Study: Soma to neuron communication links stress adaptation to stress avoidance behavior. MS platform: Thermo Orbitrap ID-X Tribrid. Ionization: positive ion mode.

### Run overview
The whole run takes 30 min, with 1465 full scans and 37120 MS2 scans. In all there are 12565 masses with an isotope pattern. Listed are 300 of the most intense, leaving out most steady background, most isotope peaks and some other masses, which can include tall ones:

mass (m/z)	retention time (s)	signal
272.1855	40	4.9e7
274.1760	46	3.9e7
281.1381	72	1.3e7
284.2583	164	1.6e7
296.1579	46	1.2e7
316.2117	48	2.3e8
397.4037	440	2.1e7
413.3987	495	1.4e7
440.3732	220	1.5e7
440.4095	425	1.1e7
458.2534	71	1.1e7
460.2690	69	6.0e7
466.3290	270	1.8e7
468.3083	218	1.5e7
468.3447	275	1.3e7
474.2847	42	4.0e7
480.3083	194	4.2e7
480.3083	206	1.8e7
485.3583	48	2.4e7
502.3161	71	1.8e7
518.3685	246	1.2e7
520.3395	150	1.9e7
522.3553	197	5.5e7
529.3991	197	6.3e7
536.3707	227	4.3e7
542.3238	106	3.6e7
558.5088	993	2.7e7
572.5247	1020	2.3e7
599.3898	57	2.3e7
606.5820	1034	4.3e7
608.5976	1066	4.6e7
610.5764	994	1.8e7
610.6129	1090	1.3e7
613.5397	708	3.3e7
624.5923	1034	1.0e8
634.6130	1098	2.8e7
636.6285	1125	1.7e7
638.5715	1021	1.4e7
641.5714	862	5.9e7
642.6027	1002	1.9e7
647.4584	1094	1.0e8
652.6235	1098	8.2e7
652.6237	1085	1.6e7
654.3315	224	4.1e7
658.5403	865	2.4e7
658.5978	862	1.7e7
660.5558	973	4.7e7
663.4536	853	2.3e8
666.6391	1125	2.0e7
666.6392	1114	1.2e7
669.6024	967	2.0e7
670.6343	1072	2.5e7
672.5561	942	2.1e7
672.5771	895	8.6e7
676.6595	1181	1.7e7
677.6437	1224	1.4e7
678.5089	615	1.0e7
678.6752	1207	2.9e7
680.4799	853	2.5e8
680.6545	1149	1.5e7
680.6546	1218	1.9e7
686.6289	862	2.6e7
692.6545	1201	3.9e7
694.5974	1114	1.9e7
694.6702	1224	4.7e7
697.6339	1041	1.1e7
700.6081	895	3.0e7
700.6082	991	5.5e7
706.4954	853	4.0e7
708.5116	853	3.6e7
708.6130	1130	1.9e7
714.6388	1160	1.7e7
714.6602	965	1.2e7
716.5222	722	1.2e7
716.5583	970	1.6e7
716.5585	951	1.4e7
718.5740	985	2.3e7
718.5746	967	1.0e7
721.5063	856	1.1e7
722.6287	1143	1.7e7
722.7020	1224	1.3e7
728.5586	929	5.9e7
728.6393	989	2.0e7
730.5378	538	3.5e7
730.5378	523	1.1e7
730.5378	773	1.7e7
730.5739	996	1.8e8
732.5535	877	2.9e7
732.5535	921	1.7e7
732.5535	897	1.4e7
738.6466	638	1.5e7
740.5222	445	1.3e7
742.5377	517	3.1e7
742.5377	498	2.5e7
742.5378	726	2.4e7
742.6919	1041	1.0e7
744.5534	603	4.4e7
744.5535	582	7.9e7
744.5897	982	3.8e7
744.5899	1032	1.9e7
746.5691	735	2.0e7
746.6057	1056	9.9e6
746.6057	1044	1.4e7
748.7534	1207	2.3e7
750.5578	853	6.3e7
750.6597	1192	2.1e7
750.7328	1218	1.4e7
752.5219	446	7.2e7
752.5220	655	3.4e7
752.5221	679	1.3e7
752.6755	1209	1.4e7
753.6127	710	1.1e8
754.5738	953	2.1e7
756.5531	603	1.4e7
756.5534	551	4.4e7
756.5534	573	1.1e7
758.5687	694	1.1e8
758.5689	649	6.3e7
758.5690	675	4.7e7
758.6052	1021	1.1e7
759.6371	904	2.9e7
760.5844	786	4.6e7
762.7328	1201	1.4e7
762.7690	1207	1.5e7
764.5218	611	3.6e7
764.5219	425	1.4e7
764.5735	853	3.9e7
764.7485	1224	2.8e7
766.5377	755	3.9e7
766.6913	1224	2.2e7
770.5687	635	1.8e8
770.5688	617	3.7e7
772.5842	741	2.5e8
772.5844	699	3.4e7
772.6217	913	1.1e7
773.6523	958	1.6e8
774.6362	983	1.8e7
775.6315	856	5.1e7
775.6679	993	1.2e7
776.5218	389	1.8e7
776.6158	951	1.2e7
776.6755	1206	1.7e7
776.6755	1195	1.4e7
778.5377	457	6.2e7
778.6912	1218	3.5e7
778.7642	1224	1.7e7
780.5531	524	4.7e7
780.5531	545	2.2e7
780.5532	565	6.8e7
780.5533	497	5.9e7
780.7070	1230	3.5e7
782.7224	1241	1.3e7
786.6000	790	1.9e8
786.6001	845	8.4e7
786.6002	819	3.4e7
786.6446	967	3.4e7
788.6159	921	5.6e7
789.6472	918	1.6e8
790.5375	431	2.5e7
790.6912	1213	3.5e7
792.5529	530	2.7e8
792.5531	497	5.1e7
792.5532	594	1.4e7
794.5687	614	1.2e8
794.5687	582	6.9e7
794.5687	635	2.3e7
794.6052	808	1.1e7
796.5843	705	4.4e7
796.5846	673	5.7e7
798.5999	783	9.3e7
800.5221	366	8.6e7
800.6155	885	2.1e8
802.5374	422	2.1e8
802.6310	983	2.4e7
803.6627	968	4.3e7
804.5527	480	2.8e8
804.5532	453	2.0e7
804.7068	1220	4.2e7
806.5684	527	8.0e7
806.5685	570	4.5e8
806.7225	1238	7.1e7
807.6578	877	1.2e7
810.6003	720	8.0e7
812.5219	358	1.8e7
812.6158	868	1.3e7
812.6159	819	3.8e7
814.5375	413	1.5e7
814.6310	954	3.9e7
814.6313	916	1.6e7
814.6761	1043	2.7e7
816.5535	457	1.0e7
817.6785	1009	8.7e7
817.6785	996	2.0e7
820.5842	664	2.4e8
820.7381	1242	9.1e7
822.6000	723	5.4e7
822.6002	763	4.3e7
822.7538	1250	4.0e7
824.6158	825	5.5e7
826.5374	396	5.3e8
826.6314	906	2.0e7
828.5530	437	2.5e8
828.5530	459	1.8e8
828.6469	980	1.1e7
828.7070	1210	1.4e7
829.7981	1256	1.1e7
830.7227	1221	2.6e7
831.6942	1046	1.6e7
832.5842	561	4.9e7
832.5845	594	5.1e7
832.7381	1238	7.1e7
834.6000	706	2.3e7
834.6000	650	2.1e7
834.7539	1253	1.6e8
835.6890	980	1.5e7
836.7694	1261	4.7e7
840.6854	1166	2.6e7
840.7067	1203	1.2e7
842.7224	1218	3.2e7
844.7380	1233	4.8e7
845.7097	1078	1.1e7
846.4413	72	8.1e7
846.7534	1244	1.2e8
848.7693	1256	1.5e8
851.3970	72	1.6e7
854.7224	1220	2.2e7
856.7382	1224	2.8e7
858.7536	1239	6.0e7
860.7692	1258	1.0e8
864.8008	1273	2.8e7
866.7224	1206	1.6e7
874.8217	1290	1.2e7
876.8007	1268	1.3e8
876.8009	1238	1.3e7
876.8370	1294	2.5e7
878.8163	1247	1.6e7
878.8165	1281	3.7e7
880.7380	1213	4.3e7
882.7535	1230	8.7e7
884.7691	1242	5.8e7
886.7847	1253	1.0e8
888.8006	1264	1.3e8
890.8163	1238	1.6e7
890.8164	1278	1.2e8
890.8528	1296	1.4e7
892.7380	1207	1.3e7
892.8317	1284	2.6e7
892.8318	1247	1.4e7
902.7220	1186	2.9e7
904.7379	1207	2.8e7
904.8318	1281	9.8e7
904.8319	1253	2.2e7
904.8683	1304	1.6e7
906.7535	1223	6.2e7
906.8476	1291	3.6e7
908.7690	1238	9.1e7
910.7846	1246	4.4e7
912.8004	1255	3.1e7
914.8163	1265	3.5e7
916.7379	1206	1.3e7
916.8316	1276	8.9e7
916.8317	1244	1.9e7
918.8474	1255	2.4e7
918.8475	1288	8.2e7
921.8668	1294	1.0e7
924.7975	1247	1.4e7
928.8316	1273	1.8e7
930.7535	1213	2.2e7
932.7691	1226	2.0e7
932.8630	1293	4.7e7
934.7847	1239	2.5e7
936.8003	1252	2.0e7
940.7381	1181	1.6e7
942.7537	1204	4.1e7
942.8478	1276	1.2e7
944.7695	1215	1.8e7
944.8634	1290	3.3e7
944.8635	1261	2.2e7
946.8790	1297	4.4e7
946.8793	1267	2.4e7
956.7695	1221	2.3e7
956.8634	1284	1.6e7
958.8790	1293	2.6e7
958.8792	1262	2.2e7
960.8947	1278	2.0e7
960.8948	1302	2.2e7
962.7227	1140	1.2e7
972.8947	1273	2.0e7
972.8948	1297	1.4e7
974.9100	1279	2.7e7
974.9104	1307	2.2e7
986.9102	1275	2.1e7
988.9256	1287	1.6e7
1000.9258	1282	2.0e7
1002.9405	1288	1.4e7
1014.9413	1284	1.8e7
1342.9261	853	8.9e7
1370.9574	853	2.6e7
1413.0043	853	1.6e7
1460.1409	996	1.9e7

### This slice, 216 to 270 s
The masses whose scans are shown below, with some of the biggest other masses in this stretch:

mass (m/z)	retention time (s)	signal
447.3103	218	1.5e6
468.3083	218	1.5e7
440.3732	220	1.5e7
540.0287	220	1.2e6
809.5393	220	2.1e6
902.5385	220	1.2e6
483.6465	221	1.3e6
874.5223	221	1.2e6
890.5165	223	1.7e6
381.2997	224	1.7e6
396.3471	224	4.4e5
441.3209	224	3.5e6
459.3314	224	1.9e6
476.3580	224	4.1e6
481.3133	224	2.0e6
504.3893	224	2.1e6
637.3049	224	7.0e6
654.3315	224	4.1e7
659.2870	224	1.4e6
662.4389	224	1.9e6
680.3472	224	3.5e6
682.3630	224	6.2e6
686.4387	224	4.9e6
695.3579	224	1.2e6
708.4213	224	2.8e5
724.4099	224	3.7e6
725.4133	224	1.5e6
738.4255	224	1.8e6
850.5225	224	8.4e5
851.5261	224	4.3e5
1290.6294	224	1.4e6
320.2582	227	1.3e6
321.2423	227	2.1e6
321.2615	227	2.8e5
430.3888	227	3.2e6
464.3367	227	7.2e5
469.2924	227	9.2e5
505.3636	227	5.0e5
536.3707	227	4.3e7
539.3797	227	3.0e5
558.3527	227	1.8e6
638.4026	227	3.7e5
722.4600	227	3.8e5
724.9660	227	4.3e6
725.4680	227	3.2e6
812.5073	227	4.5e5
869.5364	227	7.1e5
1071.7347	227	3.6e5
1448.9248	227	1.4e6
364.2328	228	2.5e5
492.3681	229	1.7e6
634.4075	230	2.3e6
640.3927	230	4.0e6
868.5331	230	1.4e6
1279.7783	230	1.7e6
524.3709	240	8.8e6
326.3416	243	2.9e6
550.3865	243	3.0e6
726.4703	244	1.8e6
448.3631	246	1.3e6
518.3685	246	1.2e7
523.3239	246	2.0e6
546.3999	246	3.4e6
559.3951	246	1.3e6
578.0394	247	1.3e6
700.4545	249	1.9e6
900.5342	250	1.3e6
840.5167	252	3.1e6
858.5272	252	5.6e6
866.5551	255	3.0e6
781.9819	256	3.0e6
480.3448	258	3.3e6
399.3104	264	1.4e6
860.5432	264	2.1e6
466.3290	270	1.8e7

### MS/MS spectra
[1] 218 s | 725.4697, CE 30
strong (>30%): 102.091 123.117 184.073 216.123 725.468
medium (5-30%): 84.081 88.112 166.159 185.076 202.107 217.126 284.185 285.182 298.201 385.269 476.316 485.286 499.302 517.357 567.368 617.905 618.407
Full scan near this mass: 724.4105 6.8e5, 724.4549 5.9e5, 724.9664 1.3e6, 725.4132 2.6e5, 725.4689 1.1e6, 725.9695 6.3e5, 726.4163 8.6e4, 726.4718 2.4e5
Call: Fragments with one fitting formula: 166.159 C11H20N+, 123.117 C9H15+, 102.091 C5H12NO+, 88.112 C5H14N+, 84.081 C5H10N+. The spectrum may be mixed.

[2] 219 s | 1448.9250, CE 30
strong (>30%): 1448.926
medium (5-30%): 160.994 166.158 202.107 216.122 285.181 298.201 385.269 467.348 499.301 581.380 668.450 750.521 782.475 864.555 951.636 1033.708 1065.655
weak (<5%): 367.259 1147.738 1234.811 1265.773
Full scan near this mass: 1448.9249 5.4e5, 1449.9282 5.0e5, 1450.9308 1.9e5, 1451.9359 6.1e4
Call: Fragments with one fitting formula: 166.158 C11H20N+.

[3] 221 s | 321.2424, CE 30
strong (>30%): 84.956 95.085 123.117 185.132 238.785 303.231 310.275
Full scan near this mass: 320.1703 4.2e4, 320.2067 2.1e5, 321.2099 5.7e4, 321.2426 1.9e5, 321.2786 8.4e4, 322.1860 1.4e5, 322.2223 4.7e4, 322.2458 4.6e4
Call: Mass differences fit H2O to 303.231. Fragments: 303.231 C20H31O2+, 95.085 C7H11+. Best ion formula, uncertain: C20H33O3+. (p = 0.89).
Possible structures for C20H32O3 [M+H]+ (probability): CC1(C)CCCC2(C)C1CC(O)C1(C)C3COC(=O)C3CCC21 (13%); CC1CCC2C(C)(C)CCCC2(C)C1(O)CCC1=CC(=O)OC1 (7%); CC1CCC2C(C)(C)CCCC2(C)C1(O)CCC1=CCOC1=O (5%); something else (75%)

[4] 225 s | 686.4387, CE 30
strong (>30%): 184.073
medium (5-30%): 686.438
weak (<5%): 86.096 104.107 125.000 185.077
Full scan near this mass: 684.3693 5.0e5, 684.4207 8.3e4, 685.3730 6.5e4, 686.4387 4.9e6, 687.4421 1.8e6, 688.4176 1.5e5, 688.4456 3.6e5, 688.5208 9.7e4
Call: Probably PS O-30:4, C36H64NO9P, as [M+H]+. (p = 0.85)

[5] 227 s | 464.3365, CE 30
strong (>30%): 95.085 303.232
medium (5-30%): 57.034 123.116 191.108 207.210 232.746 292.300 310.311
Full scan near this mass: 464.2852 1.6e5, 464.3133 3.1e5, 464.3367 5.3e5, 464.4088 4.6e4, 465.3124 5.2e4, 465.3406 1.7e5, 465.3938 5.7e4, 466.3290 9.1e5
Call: Peaks explained: 303.232 C20H31O2+, 95.085 C7H11+. Best ion formula, uncertain: C27H46NO5+. (p = 0.77)

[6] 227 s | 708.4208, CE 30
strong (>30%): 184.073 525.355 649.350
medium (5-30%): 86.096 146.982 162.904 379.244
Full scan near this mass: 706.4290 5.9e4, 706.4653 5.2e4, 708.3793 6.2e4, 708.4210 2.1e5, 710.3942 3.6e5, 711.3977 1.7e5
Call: Elutes with scan 4, and together they fit one molecule, C36H64NO9P, as [M+H]+ there and [M+Na]+ here. That would make the ion C36H64NNaO9P+.

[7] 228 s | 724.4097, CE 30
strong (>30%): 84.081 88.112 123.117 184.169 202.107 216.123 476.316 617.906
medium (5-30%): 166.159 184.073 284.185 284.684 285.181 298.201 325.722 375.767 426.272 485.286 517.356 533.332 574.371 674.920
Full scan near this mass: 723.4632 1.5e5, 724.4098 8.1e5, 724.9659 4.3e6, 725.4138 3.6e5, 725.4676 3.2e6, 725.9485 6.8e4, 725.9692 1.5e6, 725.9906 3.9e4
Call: Fragments with one fitting formula: 166.159 C11H20N+, 123.117 C9H15+, 88.112 C5H14N+, 84.081 C5H10N+. The spectrum may be mixed.

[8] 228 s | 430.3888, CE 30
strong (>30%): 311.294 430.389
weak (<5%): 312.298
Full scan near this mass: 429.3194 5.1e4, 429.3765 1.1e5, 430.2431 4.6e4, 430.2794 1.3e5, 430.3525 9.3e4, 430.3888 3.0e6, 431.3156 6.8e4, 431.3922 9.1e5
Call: Best ion formula, uncertain: C25H52NO4+. (p = 0.89).
Possible structures for C25H52NO4 [M]+ (probability): bis(2-hydroxyethyl)-methyl-(2-octadecanoyloxyethyl)azanium, CCCCCCCCCCCCCCCCCC(=O)OCC[N+](C)(CCO)CCO (21%); something else (79%)

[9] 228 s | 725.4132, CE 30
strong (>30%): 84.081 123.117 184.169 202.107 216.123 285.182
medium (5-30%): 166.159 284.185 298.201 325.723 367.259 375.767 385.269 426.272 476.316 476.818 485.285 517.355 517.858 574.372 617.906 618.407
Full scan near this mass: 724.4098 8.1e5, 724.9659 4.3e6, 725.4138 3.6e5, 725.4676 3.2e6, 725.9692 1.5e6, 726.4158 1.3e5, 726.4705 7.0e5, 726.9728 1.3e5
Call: Fragments with one fitting formula: 166.159 C11H20N+, 123.117 C9H15+, 84.081 C5H10N+. Candidate ion formulas, none certain: C37H62N2O10P+, score 0.17. The spectrum may be mixed.

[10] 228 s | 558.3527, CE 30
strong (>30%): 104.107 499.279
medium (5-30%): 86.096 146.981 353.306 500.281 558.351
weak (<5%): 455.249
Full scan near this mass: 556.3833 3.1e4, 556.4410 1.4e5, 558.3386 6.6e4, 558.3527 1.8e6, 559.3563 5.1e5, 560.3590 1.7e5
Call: Mass differences fit C3H9N to 499.279. Fragment formulas: 499.279 C24H45NaO7P+, 146.981 C2H5NaO4P+, 104.107 C5H14NO+, 86.096 C5H12N+. Tentatively the lipid LPC 19:1 (C27H54NO7P, [M+Na]+). (p = 0.50)

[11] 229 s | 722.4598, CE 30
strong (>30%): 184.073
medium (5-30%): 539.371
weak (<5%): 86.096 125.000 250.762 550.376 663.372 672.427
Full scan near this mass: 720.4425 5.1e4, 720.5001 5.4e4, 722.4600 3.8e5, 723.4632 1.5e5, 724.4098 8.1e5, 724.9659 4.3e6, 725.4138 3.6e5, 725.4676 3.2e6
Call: Tentatively the lipid PC 28:2;O3 (C36H68NO11P, [M+H]+). (p = 0.69)

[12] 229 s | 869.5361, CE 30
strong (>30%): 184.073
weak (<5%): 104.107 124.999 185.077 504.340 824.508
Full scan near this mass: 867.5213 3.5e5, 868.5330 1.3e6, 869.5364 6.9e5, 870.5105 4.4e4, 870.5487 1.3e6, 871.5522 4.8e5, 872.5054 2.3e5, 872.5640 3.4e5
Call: Best ion formula, uncertain: C46H79NO12P+. The selected precursor is its M+1 isotope peak. (p = 0.67)

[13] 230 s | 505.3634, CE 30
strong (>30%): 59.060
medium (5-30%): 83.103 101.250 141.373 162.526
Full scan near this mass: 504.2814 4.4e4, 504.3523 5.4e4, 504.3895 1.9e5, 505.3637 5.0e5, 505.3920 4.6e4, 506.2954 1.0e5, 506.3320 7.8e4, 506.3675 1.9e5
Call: Best ion formula, uncertain: C29H49N2O5+. This ion alone may not settle the call. (p = 0.73)

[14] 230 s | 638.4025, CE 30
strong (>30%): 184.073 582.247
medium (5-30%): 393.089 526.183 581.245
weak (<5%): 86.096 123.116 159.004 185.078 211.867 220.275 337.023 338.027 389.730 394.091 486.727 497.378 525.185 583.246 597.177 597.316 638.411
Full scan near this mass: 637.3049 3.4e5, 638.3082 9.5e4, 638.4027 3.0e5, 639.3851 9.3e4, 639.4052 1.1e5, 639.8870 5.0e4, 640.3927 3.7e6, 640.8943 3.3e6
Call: Best ion formula, uncertain: C31H61NO10P+. This ion alone may not settle the call. (p = 0.81)

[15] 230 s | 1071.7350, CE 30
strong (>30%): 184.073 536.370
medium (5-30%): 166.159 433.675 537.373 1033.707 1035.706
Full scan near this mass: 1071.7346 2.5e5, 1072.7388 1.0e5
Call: Appears at about the same time as scan 10, and together they fit one molecule, C27H54NO7P, as [M+Na]+ there and [2M+H]+ here. So this ion is probably C54H109N2O14P2+.

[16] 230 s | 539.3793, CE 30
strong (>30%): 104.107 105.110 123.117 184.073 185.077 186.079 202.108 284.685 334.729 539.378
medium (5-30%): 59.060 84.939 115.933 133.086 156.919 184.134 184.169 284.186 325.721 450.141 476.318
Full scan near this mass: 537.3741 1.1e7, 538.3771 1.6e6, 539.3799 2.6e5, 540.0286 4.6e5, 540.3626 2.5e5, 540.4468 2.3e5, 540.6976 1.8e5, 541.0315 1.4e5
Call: Fragments with one fitting formula: 133.086 C6H13O3+, 123.117 C9H15+, 104.107 C5H14NO+, 59.060 C2H7N2+. The spectrum may be mixed.

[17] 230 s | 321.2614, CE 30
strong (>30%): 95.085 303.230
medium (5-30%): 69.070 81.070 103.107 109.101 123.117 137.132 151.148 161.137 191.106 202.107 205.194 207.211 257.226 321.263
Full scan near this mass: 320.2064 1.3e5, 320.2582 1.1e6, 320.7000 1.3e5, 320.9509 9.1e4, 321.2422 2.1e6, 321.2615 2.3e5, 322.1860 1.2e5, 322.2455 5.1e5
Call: Best ion formula, uncertain: C20H34NO2+. The selected precursor is its M+1 isotope peak. (p = 0.89) The spectrum may be mixed.

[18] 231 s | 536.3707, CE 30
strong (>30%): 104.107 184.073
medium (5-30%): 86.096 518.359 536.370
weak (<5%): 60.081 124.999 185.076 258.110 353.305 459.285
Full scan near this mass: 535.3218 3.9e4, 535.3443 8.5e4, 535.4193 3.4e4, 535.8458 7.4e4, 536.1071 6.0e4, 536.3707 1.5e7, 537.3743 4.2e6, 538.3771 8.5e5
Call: Comes out with scan 10, and together they fit one molecule, C27H54NO7P, as [M+Na]+ there and [M+H]+ here. Assigned ions: 518.359 C27H53NO6P+, 184.073 C5H15NO4P+, 104.107 C5H14NO+, 86.096 C5H12N+. Fragments are those of a lysophosphatidylcholine. Mass fits LPC 19:1, C27H54NO7P, as [M+H]+.

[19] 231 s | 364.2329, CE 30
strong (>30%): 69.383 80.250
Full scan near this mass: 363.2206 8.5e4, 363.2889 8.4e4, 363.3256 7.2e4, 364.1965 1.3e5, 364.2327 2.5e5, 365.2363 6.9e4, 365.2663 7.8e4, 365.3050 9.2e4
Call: Best ion formula, uncertain: C17H34NO7+. This scan alone may not settle the call. Much of the strong signal is not assigned to this ion.

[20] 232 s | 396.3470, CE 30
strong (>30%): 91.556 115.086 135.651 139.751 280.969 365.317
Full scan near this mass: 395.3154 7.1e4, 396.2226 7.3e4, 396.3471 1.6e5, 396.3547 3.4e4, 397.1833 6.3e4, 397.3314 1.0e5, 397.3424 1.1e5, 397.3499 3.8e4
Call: Best ion formula, uncertain: C24H46NO3+. This scan alone may not settle the call. Much of the strong signal is not assigned to this ion.

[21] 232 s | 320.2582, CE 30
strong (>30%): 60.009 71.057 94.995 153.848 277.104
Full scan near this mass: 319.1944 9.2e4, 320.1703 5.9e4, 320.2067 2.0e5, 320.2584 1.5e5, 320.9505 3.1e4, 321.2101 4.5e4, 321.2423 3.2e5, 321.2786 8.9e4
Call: Best ion formula, uncertain: C20H34NO2+. Much of the strong signal is not assigned to this ion. The spectrum may be mixed.

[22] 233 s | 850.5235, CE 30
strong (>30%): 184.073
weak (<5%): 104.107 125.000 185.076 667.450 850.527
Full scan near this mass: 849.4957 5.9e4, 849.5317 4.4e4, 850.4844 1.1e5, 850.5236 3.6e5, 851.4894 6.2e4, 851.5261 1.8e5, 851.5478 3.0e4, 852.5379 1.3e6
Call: Best ion formula, uncertain: C46H77NO11P+. (p = 0.82)

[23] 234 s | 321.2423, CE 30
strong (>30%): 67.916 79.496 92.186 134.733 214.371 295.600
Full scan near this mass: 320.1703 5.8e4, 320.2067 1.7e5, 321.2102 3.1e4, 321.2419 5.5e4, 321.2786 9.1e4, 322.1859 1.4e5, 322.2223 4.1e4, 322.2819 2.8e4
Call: Best ion formula, uncertain: C20H33O3+. This scan alone may not settle the call. Much of the strong signal is not assigned to this ion. The spectrum may be mixed.

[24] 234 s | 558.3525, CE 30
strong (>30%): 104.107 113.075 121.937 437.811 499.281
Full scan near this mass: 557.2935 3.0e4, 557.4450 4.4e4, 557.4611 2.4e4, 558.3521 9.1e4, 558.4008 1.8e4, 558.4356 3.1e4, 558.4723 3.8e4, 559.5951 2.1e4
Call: Elutes with scan 18, and the two masses fit one molecule, C27H54NO7P, as [M+H]+ there and [M+Na]+ here. So this ion is probably C27H54NNaO7P+.

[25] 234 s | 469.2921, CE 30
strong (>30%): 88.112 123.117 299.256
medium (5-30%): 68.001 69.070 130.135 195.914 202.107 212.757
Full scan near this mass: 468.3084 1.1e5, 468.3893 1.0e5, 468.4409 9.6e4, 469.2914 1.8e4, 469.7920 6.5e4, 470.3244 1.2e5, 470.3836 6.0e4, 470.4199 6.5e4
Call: Fragments with one fitting formula: 88.112 C5H14N+, 69.070 C5H9+. The spectrum may be mixed.

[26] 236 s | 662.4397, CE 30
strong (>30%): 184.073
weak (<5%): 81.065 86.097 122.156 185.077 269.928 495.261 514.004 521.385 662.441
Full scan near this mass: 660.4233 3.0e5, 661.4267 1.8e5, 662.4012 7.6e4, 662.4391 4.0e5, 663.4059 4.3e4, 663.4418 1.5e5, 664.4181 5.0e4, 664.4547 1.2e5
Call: Probably PS O-28:2, C34H64NO9P, as [M+H]+. (p = 0.74)

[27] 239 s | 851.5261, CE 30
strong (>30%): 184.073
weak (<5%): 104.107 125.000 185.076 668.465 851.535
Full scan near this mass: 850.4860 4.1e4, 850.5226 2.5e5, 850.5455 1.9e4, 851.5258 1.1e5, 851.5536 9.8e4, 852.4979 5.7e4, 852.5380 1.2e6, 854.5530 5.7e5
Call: Best ion formula, uncertain: C46H77NO11P+. The selected precursor is its M+1 isotope peak. (p = 0.81)

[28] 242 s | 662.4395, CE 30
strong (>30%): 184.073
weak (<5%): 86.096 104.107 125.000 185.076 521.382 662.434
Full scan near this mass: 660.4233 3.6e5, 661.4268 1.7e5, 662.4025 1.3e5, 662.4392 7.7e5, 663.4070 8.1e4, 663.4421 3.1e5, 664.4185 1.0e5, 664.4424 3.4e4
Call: Probably PS O-28:2, C34H64NO9P, as [M+H]+. (p = 0.74)

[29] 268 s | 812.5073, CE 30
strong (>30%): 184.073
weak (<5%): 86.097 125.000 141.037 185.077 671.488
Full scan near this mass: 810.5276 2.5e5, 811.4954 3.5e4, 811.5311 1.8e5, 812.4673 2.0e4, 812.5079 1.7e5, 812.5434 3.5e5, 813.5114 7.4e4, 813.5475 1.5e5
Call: Best ion formula, uncertain: C41H76NNaO11P+. This ion alone may not settle the call. (p = 0.65) The spectrum may be mixed.

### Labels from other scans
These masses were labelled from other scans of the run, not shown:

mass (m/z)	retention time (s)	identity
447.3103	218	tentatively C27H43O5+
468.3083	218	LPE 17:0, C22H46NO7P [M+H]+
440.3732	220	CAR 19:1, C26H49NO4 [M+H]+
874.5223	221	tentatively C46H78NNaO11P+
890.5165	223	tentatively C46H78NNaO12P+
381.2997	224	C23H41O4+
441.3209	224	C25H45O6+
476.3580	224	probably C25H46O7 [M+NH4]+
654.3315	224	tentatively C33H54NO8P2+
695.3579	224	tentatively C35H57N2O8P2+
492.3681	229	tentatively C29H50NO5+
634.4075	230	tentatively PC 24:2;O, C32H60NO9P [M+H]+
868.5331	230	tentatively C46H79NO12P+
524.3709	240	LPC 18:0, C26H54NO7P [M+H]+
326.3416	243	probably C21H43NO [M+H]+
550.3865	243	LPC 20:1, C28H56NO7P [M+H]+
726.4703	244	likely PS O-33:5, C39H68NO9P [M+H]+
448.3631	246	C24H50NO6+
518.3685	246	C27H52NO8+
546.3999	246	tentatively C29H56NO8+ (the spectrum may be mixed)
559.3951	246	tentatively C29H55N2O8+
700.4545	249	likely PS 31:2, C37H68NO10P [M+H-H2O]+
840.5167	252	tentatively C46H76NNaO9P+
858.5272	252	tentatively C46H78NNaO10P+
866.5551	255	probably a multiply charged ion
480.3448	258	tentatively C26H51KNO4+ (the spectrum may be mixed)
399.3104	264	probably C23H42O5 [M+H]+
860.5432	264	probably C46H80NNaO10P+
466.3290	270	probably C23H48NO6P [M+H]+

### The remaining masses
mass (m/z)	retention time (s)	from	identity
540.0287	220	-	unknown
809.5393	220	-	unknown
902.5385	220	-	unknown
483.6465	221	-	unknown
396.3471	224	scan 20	tentatively C24H46NO3+ (the spectrum may be mixed)
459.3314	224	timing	probably [M+H]+ of the molecule that gives 476.3580 (C25H46O7)
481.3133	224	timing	probably [M+Na]+ of the molecule that gives 476.3580 (C25H46O7)
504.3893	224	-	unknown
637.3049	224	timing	probably [M+H]+ of the molecule that gives 654.3315 (tentatively C33H50O8P2)
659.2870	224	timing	probably [M+Na]+ of the molecule that gives 654.3315 (tentatively C33H50O8P2)
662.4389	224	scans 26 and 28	likely PS O-28:2, C34H64NO9P [M+H]+
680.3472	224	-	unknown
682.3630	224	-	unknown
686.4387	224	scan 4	likely PS O-30:4, C36H64NO9P [M+H]+
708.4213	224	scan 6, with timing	probably [M+Na]+ of the molecule that gives 686.4387 (likely PS O-30:4)
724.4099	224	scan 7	unknown
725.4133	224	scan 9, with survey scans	probably an isotope peak of 724.4099
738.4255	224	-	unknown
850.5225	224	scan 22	tentatively C46H77NO11P+
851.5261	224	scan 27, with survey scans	probably an isotope peak of 850.5225
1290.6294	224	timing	probably [2M+NH4]+ of the molecule that gives 654.3315 (tentatively C33H50O8P2)
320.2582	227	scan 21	tentatively C20H34NO2+ (the spectrum may be mixed)
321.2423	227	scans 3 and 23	tentatively C20H33O3+
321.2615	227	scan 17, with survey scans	probably an isotope peak of 320.2582
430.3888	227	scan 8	tentatively C25H52NO4+
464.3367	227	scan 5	tentatively C27H46NO5+
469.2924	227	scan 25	unknown
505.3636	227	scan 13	tentatively C29H49N2O5+
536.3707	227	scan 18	LPC 19:1, C27H54NO7P [M+H]+
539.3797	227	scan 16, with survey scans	probably an isotope peak of 536.3707
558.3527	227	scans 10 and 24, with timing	probably [M+Na]+ of the molecule that gives 536.3707 (LPC 19:1)
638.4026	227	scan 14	tentatively C31H61NO10P+
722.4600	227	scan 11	tentatively PC 28:2;O3, C36H68NO11P [M+H]+
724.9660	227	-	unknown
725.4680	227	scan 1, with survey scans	probably an isotope peak of 724.9660
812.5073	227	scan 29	tentatively C41H76NNaO11P+ (the spectrum may be mixed)
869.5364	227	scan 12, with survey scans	probably an isotope peak of 868.5331
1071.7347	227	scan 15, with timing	probably [2M+H]+ of the molecule that gives 536.3707 (LPC 19:1)
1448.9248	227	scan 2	unknown
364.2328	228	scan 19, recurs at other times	tentatively C17H34NO7+ (the spectrum may be mixed) (perhaps background, or a peak's tail)
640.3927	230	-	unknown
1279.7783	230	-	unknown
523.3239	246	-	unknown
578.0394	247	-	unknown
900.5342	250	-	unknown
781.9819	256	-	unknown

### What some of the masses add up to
- At 224 s, 2 masses probably come from one molecule, likely PS O-30:4 (C36H64NO9P): 686.4387 [M+H]+ and 708.4213 [M+Na]+.
- At 224 s, 3 masses probably come from one molecule, C25H46O7: 476.3580 [M+NH4]+, 459.3314 [M+H]+ and 481.3133 [M+Na]+.
- At 224 s, 4 masses probably come from one molecule, C33H50O8P2: 654.3315 [M+NH4]+, 637.3049 [M+H]+, 659.2870 [M+Na]+ and 1290.6294 [2M+NH4]+.
- At 227 s, 3 masses probably come from one molecule, LPC 19:1 (C27H54NO7P): 536.3707 [M+H]+, 558.3527 [M+Na]+ and 1071.7347 [2M+H]+.